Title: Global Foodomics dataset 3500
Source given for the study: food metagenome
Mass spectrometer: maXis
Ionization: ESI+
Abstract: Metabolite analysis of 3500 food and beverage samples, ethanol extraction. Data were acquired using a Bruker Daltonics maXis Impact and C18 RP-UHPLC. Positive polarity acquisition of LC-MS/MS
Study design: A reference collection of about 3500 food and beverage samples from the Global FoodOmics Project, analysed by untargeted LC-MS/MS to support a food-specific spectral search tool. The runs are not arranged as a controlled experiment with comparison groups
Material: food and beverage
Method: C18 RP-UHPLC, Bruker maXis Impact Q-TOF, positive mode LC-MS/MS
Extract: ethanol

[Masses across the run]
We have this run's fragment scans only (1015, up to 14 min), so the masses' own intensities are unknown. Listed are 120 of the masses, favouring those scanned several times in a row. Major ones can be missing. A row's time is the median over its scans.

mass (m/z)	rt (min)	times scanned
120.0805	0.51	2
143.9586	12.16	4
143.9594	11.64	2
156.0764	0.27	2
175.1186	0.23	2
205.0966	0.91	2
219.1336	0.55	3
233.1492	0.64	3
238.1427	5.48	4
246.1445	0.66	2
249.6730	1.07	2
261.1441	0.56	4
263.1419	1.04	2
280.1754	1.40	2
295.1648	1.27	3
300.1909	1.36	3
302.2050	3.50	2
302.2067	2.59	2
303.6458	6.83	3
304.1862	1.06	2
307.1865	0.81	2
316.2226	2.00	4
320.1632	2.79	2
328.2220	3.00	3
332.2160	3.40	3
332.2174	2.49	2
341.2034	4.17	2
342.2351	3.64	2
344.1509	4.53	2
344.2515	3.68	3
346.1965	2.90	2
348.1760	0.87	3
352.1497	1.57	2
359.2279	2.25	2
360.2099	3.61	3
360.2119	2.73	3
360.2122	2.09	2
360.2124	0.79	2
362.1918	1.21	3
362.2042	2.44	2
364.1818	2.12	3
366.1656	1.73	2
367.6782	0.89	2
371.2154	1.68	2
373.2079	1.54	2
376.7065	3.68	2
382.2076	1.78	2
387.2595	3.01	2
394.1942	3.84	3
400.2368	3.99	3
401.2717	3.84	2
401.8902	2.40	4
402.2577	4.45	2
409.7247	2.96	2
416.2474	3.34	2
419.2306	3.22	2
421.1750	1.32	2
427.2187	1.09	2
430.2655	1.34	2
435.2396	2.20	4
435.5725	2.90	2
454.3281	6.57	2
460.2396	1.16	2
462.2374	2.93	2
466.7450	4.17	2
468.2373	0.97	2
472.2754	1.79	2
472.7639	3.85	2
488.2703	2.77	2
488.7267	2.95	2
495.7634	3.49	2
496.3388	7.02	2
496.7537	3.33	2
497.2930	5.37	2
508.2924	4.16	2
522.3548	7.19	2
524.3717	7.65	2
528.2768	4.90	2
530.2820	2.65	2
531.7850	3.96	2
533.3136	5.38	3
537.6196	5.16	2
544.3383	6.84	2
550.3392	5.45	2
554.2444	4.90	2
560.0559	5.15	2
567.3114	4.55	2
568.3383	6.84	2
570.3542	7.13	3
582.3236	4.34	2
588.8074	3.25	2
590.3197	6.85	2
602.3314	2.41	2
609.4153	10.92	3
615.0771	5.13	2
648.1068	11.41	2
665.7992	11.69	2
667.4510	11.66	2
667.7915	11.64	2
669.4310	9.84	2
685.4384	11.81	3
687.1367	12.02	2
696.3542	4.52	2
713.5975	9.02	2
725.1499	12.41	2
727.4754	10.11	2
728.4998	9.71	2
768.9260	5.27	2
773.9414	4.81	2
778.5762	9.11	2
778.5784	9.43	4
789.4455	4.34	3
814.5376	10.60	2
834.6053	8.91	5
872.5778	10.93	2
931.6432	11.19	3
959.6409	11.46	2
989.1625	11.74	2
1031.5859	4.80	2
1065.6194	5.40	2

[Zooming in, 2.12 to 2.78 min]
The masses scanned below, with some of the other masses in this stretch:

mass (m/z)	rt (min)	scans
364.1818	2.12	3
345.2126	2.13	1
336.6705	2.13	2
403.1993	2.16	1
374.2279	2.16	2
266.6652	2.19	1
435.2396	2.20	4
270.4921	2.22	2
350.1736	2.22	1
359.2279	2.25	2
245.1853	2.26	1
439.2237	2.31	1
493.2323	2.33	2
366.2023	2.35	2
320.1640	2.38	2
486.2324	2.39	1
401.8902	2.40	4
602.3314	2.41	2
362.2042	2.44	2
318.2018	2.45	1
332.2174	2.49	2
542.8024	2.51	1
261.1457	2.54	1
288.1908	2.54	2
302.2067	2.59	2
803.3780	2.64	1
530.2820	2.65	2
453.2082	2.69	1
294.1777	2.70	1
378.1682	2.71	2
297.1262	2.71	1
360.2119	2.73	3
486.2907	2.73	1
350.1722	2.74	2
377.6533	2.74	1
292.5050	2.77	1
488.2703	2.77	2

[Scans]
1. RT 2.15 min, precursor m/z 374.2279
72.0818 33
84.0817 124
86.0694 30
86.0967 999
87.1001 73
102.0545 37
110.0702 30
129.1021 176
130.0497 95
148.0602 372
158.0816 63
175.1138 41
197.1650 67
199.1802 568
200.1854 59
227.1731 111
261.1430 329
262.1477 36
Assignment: Tentatively Ile-Ile-Glu, CCC(C)C(N)C(=O)NC(C(=O)NC(CCC(=O)O)C(=O)O)C(C)CC or a related isomer (C17H31N3O6, [M+H]+). (p = 0.51).
Ranked candidates for C17H31N3O6 [M+H]+:
- 0.16 Ile-Ile-Glu, CCC(C)C(N)C(=O)NC(C(=O)NC(CCC(=O)O)C(=O)O)C(C)CC
- 0.10 Leu-Leu-Glu, CC(C)CC(N)C(=O)NC(CC(C)C)C(=O)NC(CCC(=O)O)C(=O)O
- 0.07 Ile-Leu-Glu, CCC(C)C(N)C(=O)NC(CC(C)C)C(=O)NC(CCC(=O)O)C(=O)O
- 0.05 Leu-Ile-Glu, CCC(C)C(NC(=O)C(N)CC(C)C)C(=O)NC(CCC(=O)O)C(=O)O
- 0.62 not listed
Assigned peaks:
- 86.0967 C5H12N+
- 130.0497 C5H8NO3+
- 148.0602 C5H10NO4+
- 158.0816 C7H12NO3+
- 197.1650 C11H21N2O+
- 199.1802 C11H23N2O+
- 261.1430 C11H21N2O5+

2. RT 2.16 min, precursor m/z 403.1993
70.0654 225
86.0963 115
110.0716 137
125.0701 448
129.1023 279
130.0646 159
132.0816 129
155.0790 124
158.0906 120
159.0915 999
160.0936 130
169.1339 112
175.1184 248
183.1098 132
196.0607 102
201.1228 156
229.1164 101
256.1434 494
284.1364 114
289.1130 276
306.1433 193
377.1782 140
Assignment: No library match. Formula: undetermined. Fragments with one fitting formula: 169.1339 C9H17N2O+, 130.0646 C9H8N+, 86.0963 C5H12N+, 70.0654 C4H8N+. Often a marker: 130.0646 (indole methylene), 70.0654 (proline immonium); isomers are possible.

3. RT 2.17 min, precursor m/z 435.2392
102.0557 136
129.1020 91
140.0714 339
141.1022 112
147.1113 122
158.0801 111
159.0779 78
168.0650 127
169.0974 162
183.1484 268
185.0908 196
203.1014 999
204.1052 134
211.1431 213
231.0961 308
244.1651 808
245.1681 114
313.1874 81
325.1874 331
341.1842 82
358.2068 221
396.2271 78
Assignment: Reads as magnesium adduct ion (MgC15H38N3O8Na+). (p = 0.59)

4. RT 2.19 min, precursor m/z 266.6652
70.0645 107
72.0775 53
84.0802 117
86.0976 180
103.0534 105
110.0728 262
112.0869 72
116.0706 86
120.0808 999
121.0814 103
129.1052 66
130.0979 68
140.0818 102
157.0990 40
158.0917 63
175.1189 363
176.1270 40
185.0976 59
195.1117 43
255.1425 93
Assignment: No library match. Formula: undetermined.

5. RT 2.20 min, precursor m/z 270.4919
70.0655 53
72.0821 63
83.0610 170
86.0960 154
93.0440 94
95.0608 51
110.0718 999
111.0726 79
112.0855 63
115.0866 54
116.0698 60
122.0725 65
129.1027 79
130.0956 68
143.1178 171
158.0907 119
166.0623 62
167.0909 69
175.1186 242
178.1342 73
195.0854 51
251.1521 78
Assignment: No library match. Formula: undetermined. Fragments with one fitting formula: 70.0655 C4H8N+.

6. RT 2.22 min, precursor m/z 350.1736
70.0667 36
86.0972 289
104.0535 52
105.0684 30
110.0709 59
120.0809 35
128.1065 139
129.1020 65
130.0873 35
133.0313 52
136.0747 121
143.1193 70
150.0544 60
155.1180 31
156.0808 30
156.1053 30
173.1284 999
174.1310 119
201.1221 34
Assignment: Ion C14H28N3O5S+, likely [M+H]+ of C14H27N3O5S; structure open. (p = 0.99).
Ranked candidates for C14H27N3O5S [M+H]+:
- 0.06 Ser-Leu-Met, CSCCC(NC(=O)C(CC(C)C)NC(=O)C(N)CO)C(=O)O
- 0.05 Ser-Ile-Met, CCC(C)C(NC(=O)C(N)CO)C(=O)NC(CCSC)C(=O)O
- 0.89 not listed
Assigned peaks:
- 86.0972 C5H12N+
- 104.0535 C4H10NS+
- 110.0709 C5H8N3+
- 128.1065 C7H14NO+
- 133.0313 C5H9O2S+
- 136.0747 C8H10NO+
- 150.0544 C8H8NO2+
- 173.1284 C8H17N2O2+

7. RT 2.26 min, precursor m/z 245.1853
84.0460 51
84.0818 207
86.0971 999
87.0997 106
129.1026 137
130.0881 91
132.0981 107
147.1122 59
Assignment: Tentatively Leucylleucine, CC(C)CC(N)C(=O)NC(CC(C)C)C(=O)O or a related isomer (C12H24N2O3, [M+H]+). A better scan would help confirm this. (p = 0.69).
Ranked candidates for C12H24N2O3 [M+H]+:
- 0.19 Leucylleucine, CC(C)CC(N)C(=O)NC(CC(C)C)C(=O)O
- 0.09 H-Leu-Ile-OH, CCC(C)C(NC(=O)C(N)CC(C)C)C(=O)O
- 0.05 H-Ile-Leu-OH, CCC(C)C(N)C(=O)NC(CC(C)C)C(=O)O
- 0.03 Isoleucylisoleucine, CCC(C)C(N)C(=O)NC(C(=O)O)C(C)CC
- 0.64 not listed
Assigned peaks:
- 86.0971 C5H12N+
- 147.1122 C6H15N2O2+ loss of C6H10O

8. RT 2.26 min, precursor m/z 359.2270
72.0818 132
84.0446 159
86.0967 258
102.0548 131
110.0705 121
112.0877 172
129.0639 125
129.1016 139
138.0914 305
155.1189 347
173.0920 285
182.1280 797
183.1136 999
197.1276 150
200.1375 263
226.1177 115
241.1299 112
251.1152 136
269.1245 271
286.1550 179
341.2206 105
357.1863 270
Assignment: The ion is C16H31N4O5+. (p = 1.00).
Assigned peaks:
- 84.0446 C4H6NO+
- 86.0967 C5H12N+
- 102.0548 C4H8NO2+
- 110.0705 C5H8N3+
- 138.0914 C8H12NO+
- 173.0920 C7H13N2O3+
- 182.1280 C9H16N3O+
- 197.1276 C10H17N2O2+
- 200.1375 C9H18N3O2+
- 226.1177 C10H16N3O3+
- 251.1152 C13H17NO4+•
- 269.1245 C13H19NO5+•

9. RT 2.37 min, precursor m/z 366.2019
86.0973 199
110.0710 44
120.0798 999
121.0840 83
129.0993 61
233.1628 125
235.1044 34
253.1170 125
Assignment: Ion C18H28N3O5+, likely [M+H]+ of C18H27N3O5; structure open. (p = 0.97). Likely class: Polypeptides.
Ranked candidates for C18H27N3O5 [M+H]+:
- 0.07 Phe-Leu-Ser, CC(C)CC(NC(=O)C(N)Cc1ccccc1)C(=O)NC(CO)C(=O)O
- 0.05 Phe-Ile-Ser, CCC(C)C(NC(=O)C(N)Cc1ccccc1)C(=O)NC(CO)C(=O)O
- 0.88 not listed
Assigned peaks:
- 110.0710 C5H8N3+
- 233.1628 C14H21N2O+
- 253.1170 C12H17N2O4+

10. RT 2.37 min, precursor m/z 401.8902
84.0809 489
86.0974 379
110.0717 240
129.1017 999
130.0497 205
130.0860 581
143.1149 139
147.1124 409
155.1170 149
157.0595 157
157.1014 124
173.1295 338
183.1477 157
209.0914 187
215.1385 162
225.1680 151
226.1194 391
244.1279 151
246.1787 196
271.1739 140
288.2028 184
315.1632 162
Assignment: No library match. Formula: undetermined. Fragments with one fitting formula: 157.1014 C12H13+, 130.0497 C5H8NO3+, 84.0809 C5H10N+. Often a marker: 84.0809 (lysine or pipecolate immonium); isomers are possible.

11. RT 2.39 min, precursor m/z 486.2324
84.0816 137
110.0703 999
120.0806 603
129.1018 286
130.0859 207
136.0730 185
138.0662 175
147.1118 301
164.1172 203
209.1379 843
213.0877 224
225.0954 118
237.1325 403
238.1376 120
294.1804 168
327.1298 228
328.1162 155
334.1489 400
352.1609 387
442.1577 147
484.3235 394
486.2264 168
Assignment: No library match. Formula: undetermined. Fragments with one fitting formula: 164.1172 C9H14N3+, 147.1118 C6H15N2O2+, 110.0703 C5H8N3+, 84.0816 C5H10N+. Often a marker: 110.0703 (histidine immonium); isomers are possible.

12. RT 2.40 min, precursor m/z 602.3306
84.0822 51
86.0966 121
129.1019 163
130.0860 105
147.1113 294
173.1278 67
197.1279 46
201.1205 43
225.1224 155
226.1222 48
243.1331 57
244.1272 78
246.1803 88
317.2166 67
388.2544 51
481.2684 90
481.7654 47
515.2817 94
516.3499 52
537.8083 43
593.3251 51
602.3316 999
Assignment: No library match. Formula: undetermined. Fragments with one fitting formula: 147.1113 C6H15N2O2+, 86.0966 C5H12N+. Often a marker: 86.0966 (leucine or isoleucine immonium); isomers are possible.

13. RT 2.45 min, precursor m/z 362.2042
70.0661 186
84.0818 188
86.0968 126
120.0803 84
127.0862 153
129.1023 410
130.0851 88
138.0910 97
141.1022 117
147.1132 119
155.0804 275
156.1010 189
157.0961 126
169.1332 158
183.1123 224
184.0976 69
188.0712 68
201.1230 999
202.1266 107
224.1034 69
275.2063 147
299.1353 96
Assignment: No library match. Formula: undetermined. Fragments with one fitting formula: 141.1022 C7H13N2O+, 86.0968 C5H12N+.

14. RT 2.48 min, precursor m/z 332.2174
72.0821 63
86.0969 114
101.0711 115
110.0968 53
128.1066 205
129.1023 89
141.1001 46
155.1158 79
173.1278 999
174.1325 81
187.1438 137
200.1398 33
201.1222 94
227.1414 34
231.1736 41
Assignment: Ion C15H30N3O5+, likely [M+H]+ of C15H29N3O5; structure open. (p = 0.98).
Ranked candidates for C15H29N3O5 [M+H]+:
- 0.19 Thr-Val-Ile, CCC(C)C(NC(=O)C(NC(=O)C(N)C(C)O)C(C)C)C(=O)O
- 0.17 Thr-Val-Leu, CC(C)CC(NC(=O)C(NC(=O)C(N)C(C)O)C(C)C)C(=O)O
- 0.64 not listed
Assigned peaks:
- 86.0969 C5H12N+
- 101.0711 C4H9N2O+
- 110.0968 C7H12N+
- 128.1066 C7H14NO+
- 173.1278 C8H17N2O2+
- 187.1438 C9H19N2O2+
- 201.1222 C9H17N2O3+

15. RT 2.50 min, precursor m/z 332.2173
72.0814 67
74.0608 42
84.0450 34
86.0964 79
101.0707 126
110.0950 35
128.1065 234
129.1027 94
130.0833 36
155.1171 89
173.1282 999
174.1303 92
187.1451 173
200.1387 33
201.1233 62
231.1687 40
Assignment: Ion C15H30N3O5+, likely [M+H]+ of C15H29N3O5; structure open. (p = 0.99).
Ranked candidates for C15H29N3O5 [M+H]+:
- 0.19 Thr-Val-Ile, CCC(C)C(NC(=O)C(NC(=O)C(N)C(C)O)C(C)C)C(=O)O
- 0.17 Thr-Val-Leu, CC(C)CC(NC(=O)C(NC(=O)C(N)C(C)O)C(C)C)C(=O)O
- 0.64 not listed
Assigned peaks:
- 72.0814 C4H10N+
- 74.0608 C3H8NO+
- 86.0964 C5H12N+
- 101.0707 C4H9N2O+
- 128.1065 C7H14NO+
- 155.1171 C8H15N2O+
- 173.1282 C8H17N2O2+
- 201.1233 C9H17N2O3+
- 231.1687 C11H23N2O3+

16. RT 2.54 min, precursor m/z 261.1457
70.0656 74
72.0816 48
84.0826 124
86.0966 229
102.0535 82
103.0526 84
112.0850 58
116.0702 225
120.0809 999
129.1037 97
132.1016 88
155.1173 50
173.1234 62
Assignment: Ion C11H21N2O5+, likely [M+H]+ of C11H20N2O5; structure open. (p = 0.90). Likely class: Carboxylic acids and derivatives.
Assigned peaks:
- 70.0656 C4H8N+
- 72.0816 C4H10N+
- 86.0966 C5H12N+
- 116.0702 C5H10NO2+
- 132.1016 C6H14NO2+
- 155.1173 C8H15N2O+

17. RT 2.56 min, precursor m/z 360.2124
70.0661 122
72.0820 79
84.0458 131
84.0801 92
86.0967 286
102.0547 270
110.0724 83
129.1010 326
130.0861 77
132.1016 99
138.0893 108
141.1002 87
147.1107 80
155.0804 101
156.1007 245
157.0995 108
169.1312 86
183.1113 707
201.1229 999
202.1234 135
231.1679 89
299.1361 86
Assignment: Tentatively Glu-Val-Leu, CC(C)CC(NC(=O)C(NC(=O)C(N)CCC(=O)O)C(C)C)C(=O)O or a related isomer (C16H29N3O6, [M+H]+). (p = 0.51).
Ranked candidates for C16H29N3O6 [M+H]+:
- 0.32 Glu-Val-Leu, CC(C)CC(NC(=O)C(NC(=O)C(N)CCC(=O)O)C(C)C)C(=O)O
- 0.11 Glu-Val-Ile, CCC(C)C(NC(=O)C(NC(=O)C(N)CCC(=O)O)C(C)C)C(=O)O
- 0.57 not listed
Assigned peaks:
- 84.0801 C5H10N+
- 86.0967 C5H12N+
- 102.0547 C4H8NO2+
- 130.0861 C6H12NO2+
- 132.1016 C6H14NO2+
- 155.0804 C7H11N2O2+
- 156.1007 C8H14NO2+
- 183.1113 C9H15N2O2+
- 201.1229 C9H17N2O3+

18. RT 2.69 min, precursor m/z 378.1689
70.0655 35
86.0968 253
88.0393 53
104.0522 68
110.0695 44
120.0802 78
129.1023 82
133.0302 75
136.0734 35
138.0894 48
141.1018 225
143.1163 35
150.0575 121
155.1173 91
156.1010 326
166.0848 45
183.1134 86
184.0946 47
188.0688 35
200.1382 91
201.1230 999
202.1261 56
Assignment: Ion C15H28N3O6S+, likely [M+H]+ of C15H27N3O6S; structure open. (p = 0.96).
Ranked candidates for C15H27N3O6S [M+H]+:
- 0.06 Asp-Leu-Met, CSCCC(NC(=O)C(CC(C)C)NC(=O)C(N)CC(=O)O)C(=O)O
- 0.06 Asp-Ile-Met, CCC(C)C(NC(=O)C(N)CC(=O)O)C(=O)NC(CCSC)C(=O)O
- 0.88 not listed
Assigned peaks:
- 86.0968 C5H12N+
- 88.0393 C3H6NO2+
- 104.0522 C4H10NS+
- 141.1018 C7H13N2O+
- 150.0575 C5H12NO2S+
- 155.1173 C8H15N2O+
- 156.1010 C8H14NO2+
- 166.0848 C9H12NO2+
- 183.1134 C9H15N2O2+
- 200.1382 C9H18N3O2+
- 201.1230 C9H17N2O3+

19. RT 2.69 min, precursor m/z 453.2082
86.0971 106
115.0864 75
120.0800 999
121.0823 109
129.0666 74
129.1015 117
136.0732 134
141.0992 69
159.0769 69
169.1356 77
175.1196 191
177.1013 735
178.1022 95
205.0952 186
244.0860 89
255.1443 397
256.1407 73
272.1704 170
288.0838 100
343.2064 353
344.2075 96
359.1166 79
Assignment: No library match. Formula: undetermined. Fragments with one fitting formula: 115.0864 C5H11N2O+, 86.0971 C5H12N+.

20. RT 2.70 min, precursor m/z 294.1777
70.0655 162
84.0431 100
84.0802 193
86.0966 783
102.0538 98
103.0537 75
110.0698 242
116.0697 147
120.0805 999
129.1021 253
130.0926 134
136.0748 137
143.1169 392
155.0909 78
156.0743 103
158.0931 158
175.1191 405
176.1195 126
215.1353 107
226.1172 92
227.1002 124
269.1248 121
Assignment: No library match. Formula: undetermined. Fragments with one fitting formula: 116.0697 C5H10NO2+, 102.0538 C4H8NO2+, 86.0966 C5H12N+, 84.0802 C5H10N+, 70.0655 C4H8N+. Often a marker: 86.0966 (leucine or isoleucine immonium), 84.0802 (lysine or pipecolate immonium), 70.0655 (proline immonium); isomers are possible.

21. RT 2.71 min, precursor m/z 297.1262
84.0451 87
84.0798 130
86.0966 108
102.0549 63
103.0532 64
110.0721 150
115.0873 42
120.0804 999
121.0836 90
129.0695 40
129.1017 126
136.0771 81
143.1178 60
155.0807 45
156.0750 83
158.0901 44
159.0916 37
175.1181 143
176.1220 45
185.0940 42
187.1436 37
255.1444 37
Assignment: Tentatively H-Phe-Met-OH, CSCCC(NC(=O)C(N)Cc1ccccc1)C(=O)O or a related isomer (C14H20N2O3S, [M+H]+). (p = 0.67). Likely class: Carboxylic acids and derivatives.
Assigned peaks:
- 84.0451 C4H6NO+
- 84.0798 C5H10N+
- 86.0966 C5H12N+
- 102.0549 C4H8NO2+
- 103.0532 C8H7+
- 115.0873 C5H11N2O+
- 129.0695 C10H9+
- 143.1178 C7H15N2O+
- 155.0807 C7H11N2O2+

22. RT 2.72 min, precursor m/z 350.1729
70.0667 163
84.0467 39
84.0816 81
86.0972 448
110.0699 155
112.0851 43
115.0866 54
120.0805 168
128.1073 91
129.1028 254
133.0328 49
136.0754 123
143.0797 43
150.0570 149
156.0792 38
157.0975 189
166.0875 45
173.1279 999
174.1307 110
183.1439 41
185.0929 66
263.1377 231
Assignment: Ion C14H28N3O5S+, likely [M+H]+ of C14H27N3O5S; structure open. (p = 0.96).
Ranked candidates for C14H27N3O5S [M+H]+:
- 0.06 Ser-Leu-Met, CSCCC(NC(=O)C(CC(C)C)NC(=O)C(N)CO)C(=O)O
- 0.05 Ser-Ile-Met, CCC(C)C(NC(=O)C(N)CO)C(=O)NC(CCSC)C(=O)O
- 0.89 not listed
Assigned peaks:
- 84.0816 C5H10N+
- 86.0972 C5H12N+
- 115.0866 C5H11N2O+
- 128.1073 C7H14NO+
- 136.0754 C8H10NO+
- 150.0570 C5H12NO2S+
- 157.0975 C7H13N2O2+
- 173.1279 C8H17N2O2+
- 263.1377 C14H19N2O3+

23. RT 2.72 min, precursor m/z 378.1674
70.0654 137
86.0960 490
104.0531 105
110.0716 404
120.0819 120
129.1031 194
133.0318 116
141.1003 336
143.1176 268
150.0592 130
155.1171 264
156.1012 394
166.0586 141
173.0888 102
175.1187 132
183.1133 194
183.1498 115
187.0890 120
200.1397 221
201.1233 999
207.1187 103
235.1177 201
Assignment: Ion C15H28N3O6S+, likely [M+H]+ of C15H27N3O6S; structure open. (p = 0.90).
Ranked candidates for C15H27N3O6S [M+H]+:
- 0.06 Asp-Leu-Met, CSCCC(NC(=O)C(CC(C)C)NC(=O)C(N)CC(=O)O)C(=O)O
- 0.06 Asp-Ile-Met, CCC(C)C(NC(=O)C(N)CC(=O)O)C(=O)NC(CCSC)C(=O)O
- 0.88 not listed
Assigned peaks:
- 70.0654 C4H8N+
- 86.0960 C5H12N+
- 104.0531 C4H10NS+
- 110.0716 C5H8N3+
- 133.0318 C5H9O2S+
- 143.1176 C7H15N2O+
- 155.1171 C8H15N2O+
- 156.1012 C8H14NO2+
- 183.1133 C9H15N2O2+
- 183.1498 C10H19N2O+
- 187.0890 C8H15N2OS+
- 200.1397 C9H18N3O2+
- 201.1233 C9H17N2O3+
- 207.1187 C13H19S+
- 235.1177 C10H19O6+

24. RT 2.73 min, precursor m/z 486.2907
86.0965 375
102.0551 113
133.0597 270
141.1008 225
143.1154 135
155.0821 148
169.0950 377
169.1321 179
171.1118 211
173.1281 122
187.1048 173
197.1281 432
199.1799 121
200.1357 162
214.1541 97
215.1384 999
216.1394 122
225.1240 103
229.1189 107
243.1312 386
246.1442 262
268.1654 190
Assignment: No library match. Formula: undetermined. Fragments with one fitting formula: 102.0551 C4H8NO2+, 86.0965 C5H12N+. Often a marker: 86.0965 (leucine or isoleucine immonium); isomers are possible.

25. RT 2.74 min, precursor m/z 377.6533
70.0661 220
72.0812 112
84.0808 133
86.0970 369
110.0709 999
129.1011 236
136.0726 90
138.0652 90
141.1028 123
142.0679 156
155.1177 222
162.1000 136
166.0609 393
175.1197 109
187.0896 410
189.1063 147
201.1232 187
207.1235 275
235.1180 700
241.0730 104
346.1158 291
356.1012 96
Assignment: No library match. Formula: undetermined. Fragments with one fitting formula: 141.1028 C7H13N2O+, 138.0652 C6H8N3O+, 86.0970 C5H12N+, 84.0808 C5H10N+, 72.0812 C4H10N+. Often a marker: 86.0970 (leucine or isoleucine immonium); isomers are possible.

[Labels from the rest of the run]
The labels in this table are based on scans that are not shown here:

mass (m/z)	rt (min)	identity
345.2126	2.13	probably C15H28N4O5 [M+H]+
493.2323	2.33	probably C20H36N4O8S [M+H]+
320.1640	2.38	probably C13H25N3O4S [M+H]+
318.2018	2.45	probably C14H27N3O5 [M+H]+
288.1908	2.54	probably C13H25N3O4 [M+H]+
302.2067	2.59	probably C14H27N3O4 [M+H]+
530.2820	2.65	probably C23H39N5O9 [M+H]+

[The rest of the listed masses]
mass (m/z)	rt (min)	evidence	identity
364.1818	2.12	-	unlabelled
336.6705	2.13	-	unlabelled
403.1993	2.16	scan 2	unlabelled
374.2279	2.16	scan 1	tentatively Ile-Ile-Glu or an isomer, C17H31N3O6 [M+H]+
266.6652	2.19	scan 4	unlabelled
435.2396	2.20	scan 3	probably a magnesium adduct ion
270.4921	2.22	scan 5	unlabelled
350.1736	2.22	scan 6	probably C14H27N3O5S [M+H]+
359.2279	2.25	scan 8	C16H31N4O5+
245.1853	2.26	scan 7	tentatively Leucylleucine or an isomer, C12H24N2O3 [M+H]+
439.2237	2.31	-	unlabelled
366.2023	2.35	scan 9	probably C18H27N3O5 [M+H]+
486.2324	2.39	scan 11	unlabelled
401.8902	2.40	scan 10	unlabelled
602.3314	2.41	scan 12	unlabelled
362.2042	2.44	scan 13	unlabelled
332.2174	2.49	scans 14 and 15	probably C15H29N3O5 [M+H]+
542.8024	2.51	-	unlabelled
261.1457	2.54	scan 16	probably C11H20N2O5 [M+H]+
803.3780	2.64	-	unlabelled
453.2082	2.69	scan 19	unlabelled
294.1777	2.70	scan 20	unlabelled
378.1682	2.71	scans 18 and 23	probably C15H27N3O6S [M+H]+
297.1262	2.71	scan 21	tentatively H-Phe-Met-OH or an isomer, C14H20N2O3S [M+H]+
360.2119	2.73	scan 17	tentatively Glu-Val-Leu or an isomer, C16H29N3O6 [M+H]+
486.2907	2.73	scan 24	unlabelled
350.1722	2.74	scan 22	probably C14H27N3O5S [M+H]+
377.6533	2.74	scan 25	unlabelled
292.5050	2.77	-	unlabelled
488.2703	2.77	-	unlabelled